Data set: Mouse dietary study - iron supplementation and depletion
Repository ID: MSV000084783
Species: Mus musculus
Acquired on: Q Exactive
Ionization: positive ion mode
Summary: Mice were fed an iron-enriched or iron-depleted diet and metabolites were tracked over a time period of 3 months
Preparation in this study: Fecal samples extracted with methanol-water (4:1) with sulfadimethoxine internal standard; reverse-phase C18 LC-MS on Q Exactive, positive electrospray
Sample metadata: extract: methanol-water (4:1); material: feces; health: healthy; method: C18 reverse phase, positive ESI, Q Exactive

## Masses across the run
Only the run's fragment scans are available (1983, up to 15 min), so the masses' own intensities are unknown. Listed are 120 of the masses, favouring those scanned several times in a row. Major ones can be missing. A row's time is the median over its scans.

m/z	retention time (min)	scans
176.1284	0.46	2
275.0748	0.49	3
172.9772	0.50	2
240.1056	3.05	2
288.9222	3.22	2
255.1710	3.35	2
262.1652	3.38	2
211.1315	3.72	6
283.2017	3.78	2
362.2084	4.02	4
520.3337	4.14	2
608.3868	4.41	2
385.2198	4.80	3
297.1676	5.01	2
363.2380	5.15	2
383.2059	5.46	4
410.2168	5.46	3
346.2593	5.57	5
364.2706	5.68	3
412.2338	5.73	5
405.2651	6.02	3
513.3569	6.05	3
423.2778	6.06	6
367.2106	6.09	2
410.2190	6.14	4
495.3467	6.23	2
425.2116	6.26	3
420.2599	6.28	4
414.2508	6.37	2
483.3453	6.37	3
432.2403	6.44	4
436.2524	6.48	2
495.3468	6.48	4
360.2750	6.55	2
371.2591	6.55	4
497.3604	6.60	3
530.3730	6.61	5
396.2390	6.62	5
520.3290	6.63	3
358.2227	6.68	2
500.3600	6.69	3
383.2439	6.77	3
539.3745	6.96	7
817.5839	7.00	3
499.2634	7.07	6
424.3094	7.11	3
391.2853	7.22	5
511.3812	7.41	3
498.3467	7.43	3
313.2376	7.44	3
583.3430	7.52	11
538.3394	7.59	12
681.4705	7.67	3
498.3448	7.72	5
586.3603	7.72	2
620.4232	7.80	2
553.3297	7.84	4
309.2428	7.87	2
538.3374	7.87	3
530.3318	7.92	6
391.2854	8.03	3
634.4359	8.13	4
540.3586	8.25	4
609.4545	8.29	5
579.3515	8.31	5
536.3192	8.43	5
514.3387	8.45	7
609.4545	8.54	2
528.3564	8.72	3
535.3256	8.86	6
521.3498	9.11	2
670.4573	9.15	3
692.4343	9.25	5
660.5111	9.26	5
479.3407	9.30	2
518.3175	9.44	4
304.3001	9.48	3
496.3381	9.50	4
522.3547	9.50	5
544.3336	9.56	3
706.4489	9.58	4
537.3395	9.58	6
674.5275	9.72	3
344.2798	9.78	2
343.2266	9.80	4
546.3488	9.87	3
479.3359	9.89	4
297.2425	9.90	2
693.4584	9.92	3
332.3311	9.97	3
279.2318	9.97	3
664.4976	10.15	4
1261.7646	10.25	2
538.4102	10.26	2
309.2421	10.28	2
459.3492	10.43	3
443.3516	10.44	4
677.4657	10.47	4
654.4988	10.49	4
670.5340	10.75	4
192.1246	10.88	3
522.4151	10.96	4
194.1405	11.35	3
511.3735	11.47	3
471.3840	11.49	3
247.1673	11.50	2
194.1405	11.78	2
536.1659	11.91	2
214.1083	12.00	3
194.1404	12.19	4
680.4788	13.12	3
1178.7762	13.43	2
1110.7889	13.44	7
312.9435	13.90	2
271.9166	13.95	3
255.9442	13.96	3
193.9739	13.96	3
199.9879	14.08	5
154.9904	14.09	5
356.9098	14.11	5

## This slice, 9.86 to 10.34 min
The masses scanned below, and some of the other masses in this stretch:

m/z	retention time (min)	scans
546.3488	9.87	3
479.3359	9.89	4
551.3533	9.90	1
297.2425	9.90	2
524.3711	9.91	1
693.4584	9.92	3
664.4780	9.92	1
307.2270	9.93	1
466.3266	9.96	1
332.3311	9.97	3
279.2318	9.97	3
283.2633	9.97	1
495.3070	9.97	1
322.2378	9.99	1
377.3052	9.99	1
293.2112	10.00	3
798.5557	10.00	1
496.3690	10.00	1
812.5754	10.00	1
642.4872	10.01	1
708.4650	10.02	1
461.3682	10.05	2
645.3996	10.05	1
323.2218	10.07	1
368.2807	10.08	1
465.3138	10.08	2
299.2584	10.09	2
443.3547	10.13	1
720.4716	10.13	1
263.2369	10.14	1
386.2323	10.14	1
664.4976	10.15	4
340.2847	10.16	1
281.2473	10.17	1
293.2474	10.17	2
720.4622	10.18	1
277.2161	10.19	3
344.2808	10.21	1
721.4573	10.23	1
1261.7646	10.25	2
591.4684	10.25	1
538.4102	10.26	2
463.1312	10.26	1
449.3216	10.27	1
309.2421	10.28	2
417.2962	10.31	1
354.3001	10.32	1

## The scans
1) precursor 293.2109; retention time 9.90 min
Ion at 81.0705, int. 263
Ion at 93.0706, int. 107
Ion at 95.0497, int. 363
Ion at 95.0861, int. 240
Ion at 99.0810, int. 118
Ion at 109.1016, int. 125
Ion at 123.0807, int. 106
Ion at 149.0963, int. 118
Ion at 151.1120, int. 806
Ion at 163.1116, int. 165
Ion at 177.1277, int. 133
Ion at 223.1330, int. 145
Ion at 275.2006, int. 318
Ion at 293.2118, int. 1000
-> Composition C18H29O3+; not identified further. Estimated probability 1.00.
Peak formulas, by exact mass:
81.0705: C6H9+
93.0706: C7H9+
95.0497: C6H7O+ (C12H22O2 lost)
95.0861: C7H11+ (C11H18O3 lost)
99.0810: C6H11O+ (C12H18O2 lost)
109.1016: C8H13+ (C10H16O3 lost)
123.0807: C8H11O+ (C10H18O2 lost)
149.0963: C10H13O+ (C8H16O2 lost)
151.1120: C10H15O+ (C8H14O2 lost)
163.1116: C11H15O+ (C7H14O2 lost)
177.1277: C12H17O+ (C6H12O2 lost)
223.1330: C13H19O3+ (C5H10 lost)
275.2006: C18H27O2+ (H2O lost)
293.2118: C18H29O3+ precursor

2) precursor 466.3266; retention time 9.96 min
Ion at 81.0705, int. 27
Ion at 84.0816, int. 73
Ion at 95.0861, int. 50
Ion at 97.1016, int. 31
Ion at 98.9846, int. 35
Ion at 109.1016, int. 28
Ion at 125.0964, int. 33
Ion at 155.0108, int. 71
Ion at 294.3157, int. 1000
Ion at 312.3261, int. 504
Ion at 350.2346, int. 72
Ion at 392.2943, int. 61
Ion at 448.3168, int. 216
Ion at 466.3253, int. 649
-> [M+H]+ of LPE O-18:1, C23H48NO6P; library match, given at the level the spectrum supports. Double-bond position and branching are not determined. Belongs to ether lysophosphatidylethanolamine.
Peak formulas, by exact mass:
84.0816: C5H10N+
95.0861: C7H11+
97.1016: C7H13+
98.9846: H4O4P+
155.0108: C3H8O5P+
294.3157: C20H40N+ (C3H9O6P lost)
312.3261: C20H42NO+ (C3H7O5P lost)
392.2943: C20H43NO4P+ (C3H6O2 lost)

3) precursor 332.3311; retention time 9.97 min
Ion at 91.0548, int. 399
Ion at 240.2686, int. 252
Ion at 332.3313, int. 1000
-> [M]+ of C23H42N: Benzyl-dimethyl-tetradecylammonium, CCCCCCCCCCCCCC[N+](C)(C)Cc1ccccc1, or an isomer much like it. Estimated probability 0.97. Class: Benzene and substituted derivatives.
Peak formulas, by exact mass:
91.0548: C7H7+
240.2686: C16H34N+ (C7H8 lost)
332.3313: C23H42N+ precursor

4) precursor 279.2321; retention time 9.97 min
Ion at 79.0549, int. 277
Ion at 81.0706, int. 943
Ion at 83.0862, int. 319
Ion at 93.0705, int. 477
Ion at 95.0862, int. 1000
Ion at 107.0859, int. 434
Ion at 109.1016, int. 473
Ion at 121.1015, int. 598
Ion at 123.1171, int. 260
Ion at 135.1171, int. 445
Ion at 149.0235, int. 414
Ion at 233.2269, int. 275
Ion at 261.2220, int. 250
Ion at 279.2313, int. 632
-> Composition C18H31O2+; not identified further. Estimated probability 1.00. Class: Fatty Acyls. May be an in-source fragment.
Peak formulas, by exact mass:
79.0549: C6H7+
81.0706: C6H9+ (C12H22O2 lost)
83.0862: C6H11+ (C12H20O2 lost)
93.0705: C7H9+ (C11H22O2 lost)
95.0862: C7H11+ (C11H20O2 lost)
107.0859: C8H11+ (C10H20O2 lost)
109.1016: C8H13+ (C10H18O2 lost)
121.1015: C9H13+ (C9H18O2 lost)
123.1171: C9H15+ (C9H16O2 lost)
135.1171: C10H15+ (C8H16O2 lost)
233.2269: C17H29+ (CH2O2 lost)
261.2220: C18H29O+ (H2O lost)
279.2313: C18H31O2+ precursor

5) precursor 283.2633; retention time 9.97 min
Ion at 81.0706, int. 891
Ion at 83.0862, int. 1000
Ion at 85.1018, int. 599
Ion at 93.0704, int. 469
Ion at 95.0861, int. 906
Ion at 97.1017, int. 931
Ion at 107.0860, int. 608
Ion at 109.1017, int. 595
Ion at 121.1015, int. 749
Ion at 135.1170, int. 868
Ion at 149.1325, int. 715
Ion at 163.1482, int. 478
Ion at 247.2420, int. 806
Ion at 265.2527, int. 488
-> Ion C18H35O2+, likely [M+H]+ of C18H34O2; structure open. Estimated probability 0.87. Class: Fatty Acyls.
Peak formulas, by exact mass:
81.0706: C6H9+
83.0862: C6H11+
85.1018: C6H13+ (C12H22O2 lost)
93.0704: C7H9+
95.0861: C7H11+ (C11H24O2 lost)
97.1017: C7H13+ (C11H22O2 lost)
107.0860: C8H11+
109.1017: C8H13+ (C10H22O2 lost)
121.1015: C9H13+
135.1170: C10H15+
149.1325: C11H17+
247.2420: C18H31+ (2 H2O lost)
265.2527: C18H33O+ (H2O lost)

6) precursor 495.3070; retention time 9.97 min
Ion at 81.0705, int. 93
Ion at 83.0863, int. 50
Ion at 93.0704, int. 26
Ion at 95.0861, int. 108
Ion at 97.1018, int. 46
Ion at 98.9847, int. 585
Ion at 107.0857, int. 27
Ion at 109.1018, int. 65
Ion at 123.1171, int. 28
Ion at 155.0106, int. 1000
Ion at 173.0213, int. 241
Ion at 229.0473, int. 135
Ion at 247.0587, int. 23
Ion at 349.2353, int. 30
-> Ion C24H48O8P+, likely [M+H]+ of C24H47O8P; structure open. Estimated probability 0.99. Class: Glycerophospholipids.
Peak formulas, by exact mass:
81.0705: C6H9+
83.0863: C6H11+
95.0861: C7H11+
97.1018: C7H13+
98.9847: H4O4P+
109.1018: C8H13+
155.0106: C3H8O5P+
173.0213: C3H10O6P+
229.0473: C6H14O7P+

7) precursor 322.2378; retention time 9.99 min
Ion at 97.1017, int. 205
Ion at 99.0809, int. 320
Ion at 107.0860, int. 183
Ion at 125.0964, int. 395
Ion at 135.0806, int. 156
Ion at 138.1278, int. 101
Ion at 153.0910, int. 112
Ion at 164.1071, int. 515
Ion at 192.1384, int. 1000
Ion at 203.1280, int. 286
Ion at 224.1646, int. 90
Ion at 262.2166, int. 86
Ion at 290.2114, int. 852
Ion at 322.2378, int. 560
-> Ion C19H32NO3+, likely [M+H]+ of C19H31NO3; structure open. Estimated probability 0.99. Class: Organooxygen compounds.
Peak formulas, by exact mass:
97.1017: C7H13+
99.0809: C6H11O+
107.0860: C8H11+
125.0964: C8H13O+ (C11H19NO2 lost)
135.0806: C9H11O+ (C10H21NO2 lost)
138.1278: C9H16N+ (C10H16O3 lost)
153.0910: C9H13O2+ (C10H19NO lost)
164.1071: C10H14NO+ (C9H18O2 lost)
192.1384: C12H18NO+ (C7H14O2 lost)
224.1646: C13H22NO2+ (C6H10O lost)
262.2166: C17H28NO+ (C2H4O2 lost)
290.2114: C18H28NO2+ (CH4O lost)
322.2378: C19H32NO3+ precursor

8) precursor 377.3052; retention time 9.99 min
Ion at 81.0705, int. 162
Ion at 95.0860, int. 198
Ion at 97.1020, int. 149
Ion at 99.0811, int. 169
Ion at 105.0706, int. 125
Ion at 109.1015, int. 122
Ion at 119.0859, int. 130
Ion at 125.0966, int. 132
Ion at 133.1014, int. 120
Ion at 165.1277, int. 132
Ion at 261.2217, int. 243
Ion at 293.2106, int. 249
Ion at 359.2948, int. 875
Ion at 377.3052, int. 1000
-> Composition C24H41O3+; not identified further. Estimated probability 0.99.
Peak formulas, by exact mass:
81.0705: C6H9+
95.0860: C7H11+
97.1020: C7H13+
99.0811: C6H11O+
105.0706: C8H9+
109.1015: C8H13+
119.0859: C9H11+
125.0966: C8H13O+
133.1014: C10H13+
165.1277: C11H17O+
261.2217: C18H29O+ (C6H12O2 lost)
293.2106: C18H29O3+ (C6H12 lost)
359.2948: C24H39O2+ (H2O lost)
377.3052: C24H41O3+ precursor

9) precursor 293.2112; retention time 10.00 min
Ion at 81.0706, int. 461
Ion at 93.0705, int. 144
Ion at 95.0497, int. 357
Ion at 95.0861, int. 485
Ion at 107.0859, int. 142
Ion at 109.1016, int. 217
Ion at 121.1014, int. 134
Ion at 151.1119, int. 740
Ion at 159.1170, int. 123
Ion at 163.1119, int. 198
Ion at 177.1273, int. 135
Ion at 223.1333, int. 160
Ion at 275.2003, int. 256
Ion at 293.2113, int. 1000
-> Composition C18H29O3+; not identified further. Estimated probability 1.00.
Peak formulas, by exact mass:
81.0706: C6H9+
93.0705: C7H9+
95.0497: C6H7O+ (C12H22O2 lost)
95.0861: C7H11+ (C11H18O3 lost)
107.0859: C8H11+ (C10H18O3 lost)
109.1016: C8H13+ (C10H16O3 lost)
121.1014: C9H13+ (C9H16O3 lost)
151.1119: C10H15O+ (C8H14O2 lost)
159.1170: C12H15+ (C6H14O3 lost)
163.1119: C11H15O+ (C7H14O2 lost)
177.1273: C12H17O+ (C6H12O2 lost)
223.1333: C13H19O3+ (C5H10 lost)
275.2003: C18H27O2+ (H2O lost)
293.2113: C18H29O3+ precursor

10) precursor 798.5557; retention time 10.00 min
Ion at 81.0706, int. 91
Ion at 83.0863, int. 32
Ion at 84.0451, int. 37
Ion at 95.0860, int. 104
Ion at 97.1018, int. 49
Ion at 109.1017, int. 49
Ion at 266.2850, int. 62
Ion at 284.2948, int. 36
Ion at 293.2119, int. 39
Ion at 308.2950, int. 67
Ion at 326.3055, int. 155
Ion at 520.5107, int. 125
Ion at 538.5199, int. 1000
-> By mass alone: 95.0860 C7H11+, 81.0706 C6H9+.

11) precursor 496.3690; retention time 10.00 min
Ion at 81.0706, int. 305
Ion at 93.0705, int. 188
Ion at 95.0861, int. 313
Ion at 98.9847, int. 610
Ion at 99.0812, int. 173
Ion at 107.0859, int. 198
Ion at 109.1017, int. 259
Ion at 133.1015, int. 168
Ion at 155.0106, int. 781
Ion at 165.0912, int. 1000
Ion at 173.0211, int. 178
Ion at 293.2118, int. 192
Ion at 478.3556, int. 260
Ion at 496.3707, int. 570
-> By mass alone: 133.1015 C10H13+, 109.1017 C8H13+, 107.0859 C8H11+, 99.0812 C6H11O+, 95.0861 C7H11+, 93.0705 C7H9+, 81.0706 C6H9+.

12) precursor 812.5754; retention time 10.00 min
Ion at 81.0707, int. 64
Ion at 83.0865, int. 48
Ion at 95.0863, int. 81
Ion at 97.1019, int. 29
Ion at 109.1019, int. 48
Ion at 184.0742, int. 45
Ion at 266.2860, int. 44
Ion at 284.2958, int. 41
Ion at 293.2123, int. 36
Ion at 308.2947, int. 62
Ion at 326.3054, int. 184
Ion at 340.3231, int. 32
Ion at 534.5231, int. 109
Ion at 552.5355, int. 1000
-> By mass alone: 95.0863 C7H11+, 81.0707 C6H9+.

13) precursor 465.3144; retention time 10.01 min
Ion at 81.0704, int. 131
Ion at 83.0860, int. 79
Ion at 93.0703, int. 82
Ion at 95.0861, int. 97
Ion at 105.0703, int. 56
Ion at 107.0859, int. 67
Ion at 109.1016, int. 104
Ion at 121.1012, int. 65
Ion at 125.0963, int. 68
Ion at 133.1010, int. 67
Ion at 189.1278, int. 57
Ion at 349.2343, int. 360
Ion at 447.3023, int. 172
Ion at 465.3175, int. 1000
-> By mass alone: 133.1010 C10H13+, 121.1012 C9H13+, 109.1016 C8H13+, 107.0859 C8H11+, 105.0703 C8H9+, 95.0861 C7H11+, 93.0703 C7H9+, 83.0860 C6H11+, 81.0704 C6H9+.

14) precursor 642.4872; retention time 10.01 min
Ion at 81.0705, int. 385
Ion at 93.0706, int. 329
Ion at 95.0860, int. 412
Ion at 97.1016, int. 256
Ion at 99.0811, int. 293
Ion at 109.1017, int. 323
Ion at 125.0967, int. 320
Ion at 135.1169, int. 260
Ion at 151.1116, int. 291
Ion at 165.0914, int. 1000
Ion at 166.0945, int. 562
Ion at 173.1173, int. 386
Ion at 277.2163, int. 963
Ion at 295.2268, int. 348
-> By mass alone: 135.1169 C10H15+, 125.0967 C8H13O+, 109.1017 C8H13+, 99.0811 C6H11O+, 97.1016 C7H13+, 95.0860 C7H11+, 93.0706 C7H9+, 81.0705 C6H9+.

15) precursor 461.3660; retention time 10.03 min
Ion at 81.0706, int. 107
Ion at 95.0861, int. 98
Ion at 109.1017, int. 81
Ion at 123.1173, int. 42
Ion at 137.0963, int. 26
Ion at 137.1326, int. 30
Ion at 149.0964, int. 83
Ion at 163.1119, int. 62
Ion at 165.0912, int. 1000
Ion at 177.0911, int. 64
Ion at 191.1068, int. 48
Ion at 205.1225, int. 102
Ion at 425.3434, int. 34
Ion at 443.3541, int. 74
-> Tentatively 13'-carboxy-alpha-tocopherol, Cc1c(C)c2c(c(C)c1O)CCC(C)(CCCC(C)CCCC(C)CCCC(C)C(=O)O)O2 or a related isomer (C29H48O4, [M+H]+). Estimated probability 0.56. Class: Prenol lipids.
Peak formulas, by exact mass:
81.0706: C6H9+
95.0861: C7H11+
109.1017: C8H13+
123.1173: C9H15+
149.0964: C10H13O+
163.1119: C11H15O+
165.0912: C10H13O2+
177.0911: C11H13O2+
191.1068: C12H15O2+
205.1225: C13H17O2+
443.3541: C29H47O3+ (H2O lost)

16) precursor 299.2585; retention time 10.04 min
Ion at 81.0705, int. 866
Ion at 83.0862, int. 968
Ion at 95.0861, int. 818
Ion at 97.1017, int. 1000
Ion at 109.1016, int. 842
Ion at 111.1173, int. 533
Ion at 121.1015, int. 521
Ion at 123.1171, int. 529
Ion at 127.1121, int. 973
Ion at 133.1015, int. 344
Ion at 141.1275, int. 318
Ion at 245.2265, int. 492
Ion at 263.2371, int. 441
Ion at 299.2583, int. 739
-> Composition C18H35O3+; not identified further. Estimated probability 1.00.
Peak formulas, by exact mass:
81.0705: C6H9+
83.0862: C6H11+
95.0861: C7H11+
97.1017: C7H13+
109.1016: C8H13+ (C10H22O3 lost)
111.1173: C8H15+ (C10H20O3 lost)
121.1015: C9H13+
123.1171: C9H15+ (C9H20O3 lost)
127.1121: C8H15O+ (C10H20O2 lost)
133.1015: C10H13+
141.1275: C9H17O+ (C9H18O2 lost)
245.2265: C18H29+ (3 H2O lost)
263.2371: C18H31O+ (2 H2O lost)
299.2583: C18H35O3+ precursor

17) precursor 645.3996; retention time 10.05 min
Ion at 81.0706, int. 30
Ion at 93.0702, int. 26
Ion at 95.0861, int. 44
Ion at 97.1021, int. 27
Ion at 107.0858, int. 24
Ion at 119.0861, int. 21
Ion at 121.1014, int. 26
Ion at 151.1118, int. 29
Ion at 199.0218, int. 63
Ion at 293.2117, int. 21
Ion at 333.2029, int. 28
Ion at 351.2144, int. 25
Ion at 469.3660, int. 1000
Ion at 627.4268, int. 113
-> Tentative composition C35H58NaO9+. A better scan would help confirm this. Estimated probability 0.83.
Peak formulas, by exact mass:
95.0861: C7H11+
199.0218: C6H8NaO6+
469.3660: C29H50NaO3+ (C6H8O6 lost)

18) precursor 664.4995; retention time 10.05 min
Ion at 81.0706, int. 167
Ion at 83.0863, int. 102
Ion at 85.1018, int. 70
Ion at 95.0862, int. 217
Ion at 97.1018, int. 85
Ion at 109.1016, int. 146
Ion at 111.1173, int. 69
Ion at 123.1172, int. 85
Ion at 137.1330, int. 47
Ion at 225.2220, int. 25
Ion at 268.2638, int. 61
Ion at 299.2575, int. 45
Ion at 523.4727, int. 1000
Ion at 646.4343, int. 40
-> Ranked ion formulas (unconfirmed): C35H70NO10+ 0.67. Top candidate: [M+NH4]+ of C35H66O10. If C35H70NO10+: assigned ions: 523.4727 C33H63O4+, 268.2638 C17H34NO+, 137.1330 C10H17+, 123.1172 C9H15+, 111.1173 C8H15+, 109.1016 C8H13+, 97.1018 C7H13+, 95.0862 C7H11+, 85.1018 C6H13+, 83.0863 C6H11+, 81.0706 C6H9+.

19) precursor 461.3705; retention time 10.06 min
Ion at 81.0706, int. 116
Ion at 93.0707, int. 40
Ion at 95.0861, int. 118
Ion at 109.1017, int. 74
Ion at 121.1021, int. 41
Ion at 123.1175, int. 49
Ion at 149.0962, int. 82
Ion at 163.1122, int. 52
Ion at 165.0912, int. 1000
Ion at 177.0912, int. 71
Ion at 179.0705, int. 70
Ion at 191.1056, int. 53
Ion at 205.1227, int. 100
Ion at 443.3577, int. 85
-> By mass alone: 109.1017 C8H13+, 95.0861 C7H11+, 81.0706 C6H9+. Ranked ion formulas (unconfirmed): C23H49N4O5+ 0.09.

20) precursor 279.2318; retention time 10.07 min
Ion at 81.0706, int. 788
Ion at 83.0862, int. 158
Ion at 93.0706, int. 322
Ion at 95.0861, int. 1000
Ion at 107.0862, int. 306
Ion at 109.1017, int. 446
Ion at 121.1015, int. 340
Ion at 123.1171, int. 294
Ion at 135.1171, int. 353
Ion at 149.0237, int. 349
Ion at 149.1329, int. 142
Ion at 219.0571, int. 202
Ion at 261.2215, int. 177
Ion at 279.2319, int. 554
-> Probably FA 18:3, C18H30O2, as [M+H]+. Estimated probability 0.81.
Peak formulas, by exact mass:
81.0706: C6H9+ (C12H22O2 lost)
83.0862: C6H11+ (C12H20O2 lost)
93.0706: C7H9+ (C11H22O2 lost)
95.0861: C7H11+ (C11H20O2 lost)
107.0862: C8H11+ (C10H20O2 lost)
109.1017: C8H13+ (C10H18O2 lost)
121.1015: C9H13+ (C9H18O2 lost)
123.1171: C9H15+ (C9H16O2 lost)
135.1171: C10H15+ (C8H16O2 lost)
149.1329: C11H17+ (C7H14O2 lost)
261.2215: C18H29O+ (H2O lost)
279.2319: C18H31O2+ precursor

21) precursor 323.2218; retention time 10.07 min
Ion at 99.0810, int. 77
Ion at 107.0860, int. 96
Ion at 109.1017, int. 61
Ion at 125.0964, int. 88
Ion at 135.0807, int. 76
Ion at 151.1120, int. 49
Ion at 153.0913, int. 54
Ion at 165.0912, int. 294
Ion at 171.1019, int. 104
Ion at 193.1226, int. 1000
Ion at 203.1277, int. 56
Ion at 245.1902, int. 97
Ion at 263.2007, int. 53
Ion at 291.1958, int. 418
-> Composition C19H31O4+; not identified further. Estimated probability 1.00.
Peak formulas, by exact mass:
99.0810: C6H11O+
107.0860: C8H11+
109.1017: C8H13+
125.0964: C8H13O+ (C11H18O3 lost)
135.0807: C9H11O+ (C10H20O3 lost)
151.1120: C10H15O+ (C9H16O3 lost)
153.0913: C9H13O2+ (C10H18O2 lost)
165.0912: C10H13O2+ (C9H18O2 lost)
171.1019: C9H15O3+ (C10H16O lost)
193.1226: C12H17O2+ (C7H14O2 lost)
203.1277: C10H19O4+ (C9H12 lost)
245.1902: C17H25O+ (C2H6O3 lost)
263.2007: C17H27O2+ (C2H4O2 lost)
291.1958: C18H27O3+ (CH4O lost)

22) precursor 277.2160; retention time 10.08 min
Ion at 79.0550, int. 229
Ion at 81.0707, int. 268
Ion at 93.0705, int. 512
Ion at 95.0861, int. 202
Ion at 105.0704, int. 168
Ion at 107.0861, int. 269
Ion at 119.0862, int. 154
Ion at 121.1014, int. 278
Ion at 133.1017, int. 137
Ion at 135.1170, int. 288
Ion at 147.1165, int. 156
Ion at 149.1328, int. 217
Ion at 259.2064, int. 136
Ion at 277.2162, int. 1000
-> Composition C18H29O2+; not identified further. Estimated probability 1.00.
Peak formulas, by exact mass:
79.0550: C6H7+ (C12H22O2 lost)
81.0707: C6H9+ (C12H20O2 lost)
93.0705: C7H9+ (C11H20O2 lost)
95.0861: C7H11+ (C11H18O2 lost)
105.0704: C8H9+ (C10H20O2 lost)
107.0861: C8H11+ (C10H18O2 lost)
119.0862: C9H11+ (C9H18O2 lost)
121.1014: C9H13+ (C9H16O2 lost)
133.1017: C10H13+ (C8H16O2 lost)
135.1170: C10H15+ (C8H14O2 lost)
147.1165: C11H15+ (C7H14O2 lost)
149.1328: C11H17+ (C7H12O2 lost)
259.2064: C18H27O+ (H2O lost)
277.2162: C18H29O2+ precursor

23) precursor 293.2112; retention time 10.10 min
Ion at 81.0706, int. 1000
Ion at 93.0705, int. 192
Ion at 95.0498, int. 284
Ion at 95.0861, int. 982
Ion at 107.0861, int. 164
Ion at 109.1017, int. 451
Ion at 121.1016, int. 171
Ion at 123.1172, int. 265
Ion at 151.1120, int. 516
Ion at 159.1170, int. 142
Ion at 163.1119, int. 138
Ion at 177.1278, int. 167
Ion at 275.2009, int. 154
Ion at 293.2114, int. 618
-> Composition C18H29O3+; not identified further. Estimated probability 1.00. Class: Fatty Acyls.
Peak formulas, by exact mass:
81.0706: C6H9+
93.0705: C7H9+
95.0498: C6H7O+ (C12H22O2 lost)
95.0861: C7H11+ (C11H18O3 lost)
107.0861: C8H11+ (C10H18O3 lost)
109.1017: C8H13+ (C10H16O3 lost)
121.1016: C9H13+ (C9H16O3 lost)
123.1172: C9H15+ (C9H14O3 lost)
151.1120: C10H15O+ (C8H14O2 lost)
159.1170: C12H15+ (C6H14O3 lost)
163.1119: C11H15O+ (C7H14O2 lost)
177.1278: C12H17O+ (C6H12O2 lost)
275.2009: C18H27O2+ (H2O lost)
293.2114: C18H29O3+ precursor

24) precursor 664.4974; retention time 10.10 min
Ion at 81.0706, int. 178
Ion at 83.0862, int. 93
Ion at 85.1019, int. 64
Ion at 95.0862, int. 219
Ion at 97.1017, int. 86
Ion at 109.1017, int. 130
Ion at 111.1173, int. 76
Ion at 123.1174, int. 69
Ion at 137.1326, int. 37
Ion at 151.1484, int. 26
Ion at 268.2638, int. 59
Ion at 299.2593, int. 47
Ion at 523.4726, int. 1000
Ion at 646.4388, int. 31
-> Composition C35H71NO8P+; not identified further. Estimated probability 1.00. Class: Glycerophospholipids.
Peak formulas, by exact mass:
81.0706: C6H9+
83.0862: C6H11+
85.1019: C6H13+
95.0862: C7H11+
97.1017: C7H13+
109.1017: C8H13+
111.1173: C8H15+
123.1174: C9H15+
268.2638: C17H34NO+
299.2593: C18H35O3+
523.4726: C33H63O4+ (C2H8NO4P lost)

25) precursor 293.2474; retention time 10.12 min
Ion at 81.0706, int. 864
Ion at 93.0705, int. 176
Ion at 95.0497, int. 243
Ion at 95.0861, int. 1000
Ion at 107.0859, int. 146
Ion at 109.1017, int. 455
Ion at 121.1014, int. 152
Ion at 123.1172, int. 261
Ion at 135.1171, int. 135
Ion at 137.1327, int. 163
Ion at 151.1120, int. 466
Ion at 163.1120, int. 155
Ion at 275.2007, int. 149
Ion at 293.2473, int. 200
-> Ion C19H33O2+, likely [M+H]+ of C19H32O2; structure open. Estimated probability 0.93. Class: Fatty Acyls.
Peak formulas, by exact mass:
81.0706: C6H9+
93.0705: C7H9+
95.0497: C6H7O+ (C13H26O lost)
95.0861: C7H11+ (C12H22O2 lost)
107.0859: C8H11+ (C11H22O2 lost)
109.1017: C8H13+ (C11H20O2 lost)
121.1014: C9H13+ (C10H20O2 lost)
123.1172: C9H15+ (C10H18O2 lost)
135.1171: C10H15+ (C9H18O2 lost)
137.1327: C10H17+ (C9H16O2 lost)
151.1120: C10H15O+ (C9H18O lost)
163.1120: C11H15O+ (C8H18O lost)
293.2473: C19H33O2+ precursor

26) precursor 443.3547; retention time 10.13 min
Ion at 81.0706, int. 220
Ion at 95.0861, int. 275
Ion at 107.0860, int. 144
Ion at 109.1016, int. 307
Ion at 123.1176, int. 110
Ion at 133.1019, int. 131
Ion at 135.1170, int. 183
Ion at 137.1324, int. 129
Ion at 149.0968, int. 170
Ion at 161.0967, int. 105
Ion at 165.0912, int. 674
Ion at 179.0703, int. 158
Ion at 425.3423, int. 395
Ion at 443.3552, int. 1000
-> Elutes with scan 15, and together they fit one molecule, C29H48O4, as [M+H]+ there and [M+H-H2O]+ here. So this ion is probably C29H47O3+.
Peak formulas, by exact mass:
81.0706: C6H9+
95.0861: C7H11+
107.0860: C8H11+
109.1016: C8H13+
123.1176: C9H15+
133.1019: C10H13+
135.1170: C10H15+
137.1324: C10H17+
149.0968: C10H13O+
161.0967: C11H13O+
165.0912: C10H13O2+
179.0703: C10H11O3+
425.3423: C29H45O2+ (H2O lost)
443.3552: C29H47O3+ precursor

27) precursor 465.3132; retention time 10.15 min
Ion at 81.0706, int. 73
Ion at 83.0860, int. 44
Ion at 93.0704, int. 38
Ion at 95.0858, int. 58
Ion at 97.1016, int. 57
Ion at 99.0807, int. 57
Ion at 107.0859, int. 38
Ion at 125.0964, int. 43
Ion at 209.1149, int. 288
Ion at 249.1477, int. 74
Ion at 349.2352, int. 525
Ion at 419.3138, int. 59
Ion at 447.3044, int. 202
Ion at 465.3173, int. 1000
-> Mass differences fit H2O to 447.3044. By mass alone: 107.0859 C8H11+, 97.1016 C7H13+, 95.0858 C7H11+, 93.0704 C7H9+, 83.0860 C6H11+, 81.0706 C6H9+.

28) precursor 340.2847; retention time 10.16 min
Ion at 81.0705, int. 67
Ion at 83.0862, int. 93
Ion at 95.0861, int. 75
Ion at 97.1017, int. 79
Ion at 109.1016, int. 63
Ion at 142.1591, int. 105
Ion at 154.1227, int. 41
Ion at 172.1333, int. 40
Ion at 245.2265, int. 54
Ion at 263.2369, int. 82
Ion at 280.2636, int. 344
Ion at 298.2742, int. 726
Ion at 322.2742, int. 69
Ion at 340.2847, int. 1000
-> Composition C20H38NO3+; not identified further. Estimated probability 0.99.
Peak formulas, by exact mass:
81.0705: C6H9+
83.0862: C6H11+
95.0861: C7H11+
97.1017: C7H13+
109.1016: C8H13+
142.1591: C9H20N+ (C11H18O3 lost)
154.1227: C9H16NO+ (C11H22O2 lost)
172.1333: C9H18NO2+ (C11H20O lost)
245.2265: C18H29+
263.2369: C18H31O+ (C2H7NO2 lost)
280.2636: C18H34NO+ (C2H4O2 lost)
298.2742: C18H36NO2+ (C2H2O lost)
322.2742: C20H36NO2+ (H2O lost)
340.2847: C20H38NO3+ precursor

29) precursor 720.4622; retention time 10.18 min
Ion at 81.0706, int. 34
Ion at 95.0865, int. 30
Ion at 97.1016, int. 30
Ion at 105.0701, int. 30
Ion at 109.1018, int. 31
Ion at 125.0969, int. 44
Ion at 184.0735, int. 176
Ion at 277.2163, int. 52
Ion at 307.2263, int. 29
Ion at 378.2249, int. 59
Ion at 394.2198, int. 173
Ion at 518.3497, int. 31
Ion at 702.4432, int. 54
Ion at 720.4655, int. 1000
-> Lipid: PC 32:7 (C40H66NO8P, [M+H]+).
Peak formulas, by exact mass:
81.0706: C6H9+
95.0865: C7H11+
97.1016: C7H13+
105.0701: C8H9+
109.1018: C8H13+
125.0969: C8H13O+
184.0735: C5H15NO4P+
277.2163: C18H29O2+
307.2263: C19H31O3+
378.2249: C28H28N+
394.2198: C28H28NO+
720.4655: C40H67NO8P+ precursor

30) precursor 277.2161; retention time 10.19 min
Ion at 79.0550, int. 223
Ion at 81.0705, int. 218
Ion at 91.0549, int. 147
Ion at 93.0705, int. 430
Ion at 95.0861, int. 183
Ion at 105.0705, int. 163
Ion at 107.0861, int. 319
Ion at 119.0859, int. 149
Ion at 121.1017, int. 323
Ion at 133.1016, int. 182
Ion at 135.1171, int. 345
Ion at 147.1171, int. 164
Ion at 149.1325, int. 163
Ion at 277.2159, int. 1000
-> Composition C18H29O2+; not identified further. Estimated probability 1.00.
Peak formulas, by exact mass:
79.0550: C6H7+ (C12H22O2 lost)
81.0705: C6H9+ (C12H20O2 lost)
91.0549: C7H7+ (C11H22O2 lost)
93.0705: C7H9+ (C11H20O2 lost)
95.0861: C7H11+ (C11H18O2 lost)
105.0705: C8H9+ (C10H20O2 lost)
107.0861: C8H11+ (C10H18O2 lost)
119.0859: C9H11+ (C9H18O2 lost)
121.1017: C9H13+ (C9H16O2 lost)
133.1016: C10H13+ (C8H16O2 lost)
135.1171: C10H15+ (C8H14O2 lost)
147.1171: C11H15+ (C7H14O2 lost)
149.1325: C11H17+ (C7H12O2 lost)
277.2159: C18H29O2+ precursor

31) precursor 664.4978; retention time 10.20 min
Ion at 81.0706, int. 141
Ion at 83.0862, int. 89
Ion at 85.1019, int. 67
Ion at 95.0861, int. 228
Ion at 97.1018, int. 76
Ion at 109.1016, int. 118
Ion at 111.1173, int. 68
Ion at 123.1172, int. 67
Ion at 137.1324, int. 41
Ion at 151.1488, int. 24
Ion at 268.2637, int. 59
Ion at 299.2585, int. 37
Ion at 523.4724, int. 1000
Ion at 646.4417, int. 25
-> By mass alone: 123.1172 C9H15+, 111.1173 C8H15+, 109.1016 C8H13+, 97.1018 C7H13+, 95.0861 C7H11+, 85.1019 C6H13+, 83.0862 C6H11+, 81.0706 C6H9+. Ranked ion formulas (unconfirmed): C35H70NO10+ 0.33.

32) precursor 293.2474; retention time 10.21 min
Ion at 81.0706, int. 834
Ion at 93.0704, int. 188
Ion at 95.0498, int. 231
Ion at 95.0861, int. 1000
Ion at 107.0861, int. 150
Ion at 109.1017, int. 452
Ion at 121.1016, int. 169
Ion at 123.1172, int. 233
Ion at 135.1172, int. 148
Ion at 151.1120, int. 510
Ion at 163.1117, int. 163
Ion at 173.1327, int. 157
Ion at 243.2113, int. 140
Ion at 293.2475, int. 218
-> Ion C19H33O2+, likely [M+H]+ of C19H32O2; structure open. Estimated probability 0.93. Class: Fatty Acyls.
Peak formulas, by exact mass:
81.0706: C6H9+
93.0704: C7H9+
95.0498: C6H7O+ (C13H26O lost)
95.0861: C7H11+ (C12H22O2 lost)
107.0861: C8H11+ (C11H22O2 lost)
109.1017: C8H13+ (C11H20O2 lost)
121.1016: C9H13+ (C10H20O2 lost)
123.1172: C9H15+ (C10H18O2 lost)
135.1172: C10H15+ (C9H18O2 lost)
151.1120: C10H15O+ (C9H18O lost)
163.1117: C11H15O+ (C8H18O lost)
243.2113: C18H27+
293.2475: C19H33O2+ precursor

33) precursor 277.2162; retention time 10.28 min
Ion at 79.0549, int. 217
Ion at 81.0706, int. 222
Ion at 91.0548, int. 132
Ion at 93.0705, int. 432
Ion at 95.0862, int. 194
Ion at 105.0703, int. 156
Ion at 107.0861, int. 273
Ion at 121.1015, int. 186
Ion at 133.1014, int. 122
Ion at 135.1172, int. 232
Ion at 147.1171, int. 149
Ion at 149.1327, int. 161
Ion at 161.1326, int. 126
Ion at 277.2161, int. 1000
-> Composition C18H29O2+; not identified further. Estimated probability 1.00.
Peak formulas, by exact mass:
79.0549: C6H7+ (C12H22O2 lost)
81.0706: C6H9+ (C12H20O2 lost)
91.0548: C7H7+ (C11H22O2 lost)
93.0705: C7H9+ (C11H20O2 lost)
95.0862: C7H11+ (C11H18O2 lost)
105.0703: C8H9+ (C10H20O2 lost)
107.0861: C8H11+ (C10H18O2 lost)
121.1015: C9H13+ (C9H16O2 lost)
133.1014: C10H13+ (C8H16O2 lost)
135.1172: C10H15+ (C8H14O2 lost)
147.1171: C11H15+ (C7H14O2 lost)
149.1327: C11H17+ (C7H12O2 lost)
161.1326: C12H17+ (C6H12O2 lost)
277.2161: C18H29O2+ precursor

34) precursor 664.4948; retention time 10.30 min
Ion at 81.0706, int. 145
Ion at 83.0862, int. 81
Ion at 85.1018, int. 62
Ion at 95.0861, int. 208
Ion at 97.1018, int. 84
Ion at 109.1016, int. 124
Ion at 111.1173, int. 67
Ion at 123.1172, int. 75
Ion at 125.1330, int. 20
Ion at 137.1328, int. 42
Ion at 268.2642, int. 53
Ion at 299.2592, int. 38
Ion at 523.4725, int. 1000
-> PE 30:0, C35H70NO8P, [M+H]+; phosphatidylethanolamine by its class-specific fragments.
Peak formulas, by exact mass:
81.0706: C6H9+
83.0862: C6H11+
85.1018: C6H13+
95.0861: C7H11+
97.1018: C7H13+
109.1016: C8H13+
111.1173: C8H15+
123.1172: C9H15+
137.1328: C10H17+
268.2642: C17H34NO+
523.4725: C33H63O4+ (C2H8NO4P lost)

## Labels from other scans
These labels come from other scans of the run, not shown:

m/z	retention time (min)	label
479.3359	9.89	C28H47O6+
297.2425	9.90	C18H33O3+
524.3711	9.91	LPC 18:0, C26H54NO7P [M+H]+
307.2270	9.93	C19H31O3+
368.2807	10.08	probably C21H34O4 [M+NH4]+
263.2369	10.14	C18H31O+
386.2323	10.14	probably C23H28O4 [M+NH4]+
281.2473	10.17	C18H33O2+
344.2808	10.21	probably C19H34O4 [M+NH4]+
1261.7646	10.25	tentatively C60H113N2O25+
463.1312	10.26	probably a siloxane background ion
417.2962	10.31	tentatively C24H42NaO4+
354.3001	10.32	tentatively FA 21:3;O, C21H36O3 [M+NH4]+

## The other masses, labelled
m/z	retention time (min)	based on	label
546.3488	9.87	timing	probably [M+Na]+ of the molecule that gives 524.3711 (LPC 18:0)
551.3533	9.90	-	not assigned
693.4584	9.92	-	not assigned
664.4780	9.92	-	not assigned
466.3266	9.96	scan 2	putatively LPE O-18:1, C23H48NO6P [M+H]+
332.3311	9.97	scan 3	Benzyl-dimethyl-tetradecylammonium or an isomer, C23H42N [M]+, usually a lab contaminant
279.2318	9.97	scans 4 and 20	likely FA 18:3, C18H30O2 [M+H]+
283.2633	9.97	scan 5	probably C18H34O2 [M+H]+
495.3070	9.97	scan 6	probably C24H47O8P [M+H]+
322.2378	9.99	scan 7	probably C19H31NO3 [M+H]+
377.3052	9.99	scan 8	C24H41O3+
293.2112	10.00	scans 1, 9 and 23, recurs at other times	C18H29O3+ (perhaps background, or a peak's tail)
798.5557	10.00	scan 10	not assigned
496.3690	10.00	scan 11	not assigned
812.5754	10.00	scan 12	not assigned
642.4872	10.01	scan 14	not assigned
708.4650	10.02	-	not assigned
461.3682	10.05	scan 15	tentatively 13'-carboxy-alpha-tocopherol or an isomer, C29H48O4 [M+H]+
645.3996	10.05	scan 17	tentatively C35H58NaO9+
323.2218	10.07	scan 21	C19H31O4+
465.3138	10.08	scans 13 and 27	not assigned
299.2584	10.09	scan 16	C18H35O3+
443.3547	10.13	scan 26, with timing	probably [M+H-H2O]+ of the molecule that gives 461.3682 (tentatively 13'-carboxy-alpha-tocopherol or an isomer)
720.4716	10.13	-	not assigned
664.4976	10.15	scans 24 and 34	PE 30:0, C35H70NO8P [M+H]+
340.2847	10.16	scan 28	C20H38NO3+
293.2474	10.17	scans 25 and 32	probably C19H32O2 [M+H]+
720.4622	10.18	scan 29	PC 32:7, C40H66NO8P [M+H]+
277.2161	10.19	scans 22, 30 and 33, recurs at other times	C18H29O2+ (perhaps background, or a peak's tail)
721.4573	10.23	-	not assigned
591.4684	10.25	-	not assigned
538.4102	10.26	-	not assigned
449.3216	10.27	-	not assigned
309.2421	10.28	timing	probably [M+H-H2O]+ of the molecule that gives 344.2808 (C19H34O4)

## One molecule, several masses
- At 9.91 min, 2 masses probably come from one molecule, LPC 18:0 (C26H54NO7P): 524.3711 [M+H]+ and 546.3488 [M+Na]+.
- At 10.05 min, 2 masses probably come from one molecule, tentatively 13'-carboxy-alpha-tocopherol or an isomer (C29H48O4): 461.3682 [M+H]+ and 443.3547 [M+H-H2O]+.
- At 10.21 min, 2 masses probably come from one molecule, C19H34O4: 344.2808 [M+NH4]+ and 309.2421 [M+H-H2O]+.